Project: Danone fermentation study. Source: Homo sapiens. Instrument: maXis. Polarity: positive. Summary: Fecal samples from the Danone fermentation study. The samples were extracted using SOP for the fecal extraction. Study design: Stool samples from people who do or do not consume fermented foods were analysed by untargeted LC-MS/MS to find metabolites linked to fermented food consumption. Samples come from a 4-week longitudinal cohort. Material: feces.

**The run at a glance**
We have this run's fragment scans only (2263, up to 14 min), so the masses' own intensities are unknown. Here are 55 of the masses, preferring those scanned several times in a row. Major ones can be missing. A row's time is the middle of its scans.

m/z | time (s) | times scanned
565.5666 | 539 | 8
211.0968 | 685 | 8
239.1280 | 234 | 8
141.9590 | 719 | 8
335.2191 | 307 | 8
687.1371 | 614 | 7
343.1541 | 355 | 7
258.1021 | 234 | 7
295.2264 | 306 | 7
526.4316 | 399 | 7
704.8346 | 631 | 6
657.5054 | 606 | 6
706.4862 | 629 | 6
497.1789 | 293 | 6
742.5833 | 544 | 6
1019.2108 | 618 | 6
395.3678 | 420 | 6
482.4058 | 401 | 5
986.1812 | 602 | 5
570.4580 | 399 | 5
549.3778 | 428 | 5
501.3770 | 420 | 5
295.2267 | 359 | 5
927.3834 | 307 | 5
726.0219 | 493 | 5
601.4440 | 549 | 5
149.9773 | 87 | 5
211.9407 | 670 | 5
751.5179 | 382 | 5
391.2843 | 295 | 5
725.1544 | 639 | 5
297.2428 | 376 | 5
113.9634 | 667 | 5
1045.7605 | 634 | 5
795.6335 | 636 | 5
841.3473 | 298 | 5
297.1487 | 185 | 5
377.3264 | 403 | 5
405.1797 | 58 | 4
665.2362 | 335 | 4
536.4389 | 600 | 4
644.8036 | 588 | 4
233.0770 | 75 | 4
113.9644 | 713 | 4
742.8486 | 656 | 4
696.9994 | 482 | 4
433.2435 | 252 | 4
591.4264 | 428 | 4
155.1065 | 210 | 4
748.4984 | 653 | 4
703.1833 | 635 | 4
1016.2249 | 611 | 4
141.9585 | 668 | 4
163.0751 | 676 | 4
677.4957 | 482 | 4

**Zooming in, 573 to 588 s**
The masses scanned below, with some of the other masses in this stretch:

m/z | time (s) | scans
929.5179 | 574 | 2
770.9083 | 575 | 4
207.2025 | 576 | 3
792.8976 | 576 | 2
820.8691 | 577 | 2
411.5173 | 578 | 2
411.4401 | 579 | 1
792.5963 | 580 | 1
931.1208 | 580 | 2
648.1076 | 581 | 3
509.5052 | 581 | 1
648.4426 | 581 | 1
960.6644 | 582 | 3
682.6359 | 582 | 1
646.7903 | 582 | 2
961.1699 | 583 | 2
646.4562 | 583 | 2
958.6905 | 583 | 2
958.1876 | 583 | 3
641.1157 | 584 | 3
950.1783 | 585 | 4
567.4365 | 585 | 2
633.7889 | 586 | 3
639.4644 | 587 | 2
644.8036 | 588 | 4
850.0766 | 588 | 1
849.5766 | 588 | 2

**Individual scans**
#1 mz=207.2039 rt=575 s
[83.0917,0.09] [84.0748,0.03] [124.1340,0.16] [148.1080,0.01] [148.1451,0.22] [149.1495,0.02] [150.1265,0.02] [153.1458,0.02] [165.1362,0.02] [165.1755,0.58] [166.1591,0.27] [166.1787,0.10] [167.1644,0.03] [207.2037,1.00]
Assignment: No confident formula. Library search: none.

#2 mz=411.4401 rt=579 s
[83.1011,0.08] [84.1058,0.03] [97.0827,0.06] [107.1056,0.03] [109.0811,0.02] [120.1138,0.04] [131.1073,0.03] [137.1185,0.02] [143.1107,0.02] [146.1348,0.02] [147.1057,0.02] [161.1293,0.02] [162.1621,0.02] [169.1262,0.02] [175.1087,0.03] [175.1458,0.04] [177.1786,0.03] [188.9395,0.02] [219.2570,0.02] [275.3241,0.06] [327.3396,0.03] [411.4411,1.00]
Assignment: Small ions: 131.1073 C7H15O2+, 120.1138 C4H14N3O+. No confident formula. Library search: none.

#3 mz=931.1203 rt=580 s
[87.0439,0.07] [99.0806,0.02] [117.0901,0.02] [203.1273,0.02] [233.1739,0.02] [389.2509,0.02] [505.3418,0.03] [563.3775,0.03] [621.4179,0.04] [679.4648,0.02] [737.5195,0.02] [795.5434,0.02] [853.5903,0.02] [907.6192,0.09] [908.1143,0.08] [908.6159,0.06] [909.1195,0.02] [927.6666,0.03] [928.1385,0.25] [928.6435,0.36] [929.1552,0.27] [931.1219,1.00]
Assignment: Small ions: 99.0806 C6H11O+, 87.0439 C4H7O2+. No confident formula. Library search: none.

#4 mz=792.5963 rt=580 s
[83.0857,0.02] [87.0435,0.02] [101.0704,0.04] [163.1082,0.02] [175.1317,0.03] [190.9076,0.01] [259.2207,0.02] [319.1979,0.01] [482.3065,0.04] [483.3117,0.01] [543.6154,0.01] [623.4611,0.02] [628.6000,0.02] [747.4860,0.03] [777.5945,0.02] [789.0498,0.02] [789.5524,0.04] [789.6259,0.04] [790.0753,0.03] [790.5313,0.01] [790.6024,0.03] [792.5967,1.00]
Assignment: Tentative composition C44H83NNaO9+. This ion alone may not settle the call.

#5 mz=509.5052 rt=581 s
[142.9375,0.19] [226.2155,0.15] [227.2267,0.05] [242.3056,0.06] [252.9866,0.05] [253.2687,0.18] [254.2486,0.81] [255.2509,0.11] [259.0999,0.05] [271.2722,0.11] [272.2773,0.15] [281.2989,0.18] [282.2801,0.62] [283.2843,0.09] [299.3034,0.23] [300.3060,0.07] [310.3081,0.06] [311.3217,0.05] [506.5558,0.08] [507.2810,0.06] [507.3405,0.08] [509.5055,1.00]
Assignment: Tentatively N-[2-(tetradecanoylamino)ethyl]hexadecanamide, CCCCCCCCCCCCCCCC(=O)NCCNC(=O)CCCCCCCCCCCCC or a related isomer (C32H64N2O2, [M+H]+). This scan alone may not settle the call. Confidence 0.57.
Peaks: 226.2155 C14H28NO+; 254.2486 C16H32NO+; 282.2801 C18H36NO+; 509.5055 C32H65N2O2+ precursor

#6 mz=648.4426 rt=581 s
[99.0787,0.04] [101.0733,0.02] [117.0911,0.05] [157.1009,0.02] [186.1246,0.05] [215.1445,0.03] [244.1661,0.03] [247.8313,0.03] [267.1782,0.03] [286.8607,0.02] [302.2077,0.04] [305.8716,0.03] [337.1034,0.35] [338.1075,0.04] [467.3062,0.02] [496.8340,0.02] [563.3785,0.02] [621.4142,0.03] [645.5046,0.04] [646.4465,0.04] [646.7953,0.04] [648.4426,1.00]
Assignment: Small ions: 157.1009 C12H13+, 117.0911 C6H13O2+. No confident formula. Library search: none.

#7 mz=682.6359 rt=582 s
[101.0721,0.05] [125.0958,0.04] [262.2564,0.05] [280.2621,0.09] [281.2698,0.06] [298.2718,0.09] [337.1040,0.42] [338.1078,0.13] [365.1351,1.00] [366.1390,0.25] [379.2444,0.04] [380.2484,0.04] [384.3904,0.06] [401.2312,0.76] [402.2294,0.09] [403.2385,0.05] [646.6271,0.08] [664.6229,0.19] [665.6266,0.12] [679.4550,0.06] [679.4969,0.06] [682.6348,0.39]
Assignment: The ion is C42H84NO5+. This scan alone may not settle the call.

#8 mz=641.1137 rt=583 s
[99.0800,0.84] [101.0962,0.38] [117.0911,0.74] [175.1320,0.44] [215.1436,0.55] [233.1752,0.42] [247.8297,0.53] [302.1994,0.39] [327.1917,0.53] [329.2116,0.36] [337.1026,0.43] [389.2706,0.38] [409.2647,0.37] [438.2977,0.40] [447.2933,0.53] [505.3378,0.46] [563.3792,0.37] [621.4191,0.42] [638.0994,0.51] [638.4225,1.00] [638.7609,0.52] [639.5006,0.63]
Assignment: Tentative composition C30H25O16+. This scan alone may not settle the call. Some main peaks are unassigned, so the spectrum may be mixed.

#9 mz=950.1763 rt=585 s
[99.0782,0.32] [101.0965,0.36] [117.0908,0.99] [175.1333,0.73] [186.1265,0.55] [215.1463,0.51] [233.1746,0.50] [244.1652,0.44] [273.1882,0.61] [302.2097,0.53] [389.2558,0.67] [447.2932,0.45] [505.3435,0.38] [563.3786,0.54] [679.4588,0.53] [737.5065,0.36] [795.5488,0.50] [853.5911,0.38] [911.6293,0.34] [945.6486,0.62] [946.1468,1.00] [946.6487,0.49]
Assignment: Small ions: 101.0965 C6H13O+. No confident formula. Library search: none.

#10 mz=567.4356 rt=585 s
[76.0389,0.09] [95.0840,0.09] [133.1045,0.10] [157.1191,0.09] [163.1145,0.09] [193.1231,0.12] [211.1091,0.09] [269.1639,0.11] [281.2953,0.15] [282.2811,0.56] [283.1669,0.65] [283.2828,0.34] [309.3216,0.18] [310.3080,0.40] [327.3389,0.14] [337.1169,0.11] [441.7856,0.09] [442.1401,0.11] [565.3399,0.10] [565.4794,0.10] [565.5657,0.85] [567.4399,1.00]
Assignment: Small ions: 76.0389 C2H6NO2+. No confident formula. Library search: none.

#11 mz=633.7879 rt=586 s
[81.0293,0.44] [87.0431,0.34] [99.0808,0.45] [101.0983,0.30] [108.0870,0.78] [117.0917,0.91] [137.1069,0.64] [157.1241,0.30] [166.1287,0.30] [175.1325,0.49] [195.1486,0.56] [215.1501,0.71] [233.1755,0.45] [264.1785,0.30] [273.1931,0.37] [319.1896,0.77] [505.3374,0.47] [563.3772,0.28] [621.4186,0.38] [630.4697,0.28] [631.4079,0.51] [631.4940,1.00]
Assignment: Small ions: 137.1069 C8H13N2+, 117.0917 C6H13O2+, 99.0808 C6H11O+, 87.0431 C4H7O2+. No confident formula. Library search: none.

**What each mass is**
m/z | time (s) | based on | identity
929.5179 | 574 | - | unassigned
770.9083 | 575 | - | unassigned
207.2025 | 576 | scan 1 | unassigned
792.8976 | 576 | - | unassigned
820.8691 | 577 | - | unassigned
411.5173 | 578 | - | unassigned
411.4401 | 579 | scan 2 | unassigned
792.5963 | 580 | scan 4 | tentatively C44H83NNaO9+
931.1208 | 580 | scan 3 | unassigned
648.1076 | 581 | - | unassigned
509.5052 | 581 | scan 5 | tentatively N-[2-(tetradecanoylamino)ethyl]hexadecanamide or an isomer, C32H64N2O2 [M+H]+, usually a lab contaminant
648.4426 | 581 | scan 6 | unassigned
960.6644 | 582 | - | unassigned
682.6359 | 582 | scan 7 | probably C42H84NO5+
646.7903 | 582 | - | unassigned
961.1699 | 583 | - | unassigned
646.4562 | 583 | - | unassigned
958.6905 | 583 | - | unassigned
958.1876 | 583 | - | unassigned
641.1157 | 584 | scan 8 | tentatively C30H25O16+ (the spectrum may be mixed)
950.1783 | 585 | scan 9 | unassigned
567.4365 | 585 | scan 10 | unassigned
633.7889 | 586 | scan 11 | unassigned
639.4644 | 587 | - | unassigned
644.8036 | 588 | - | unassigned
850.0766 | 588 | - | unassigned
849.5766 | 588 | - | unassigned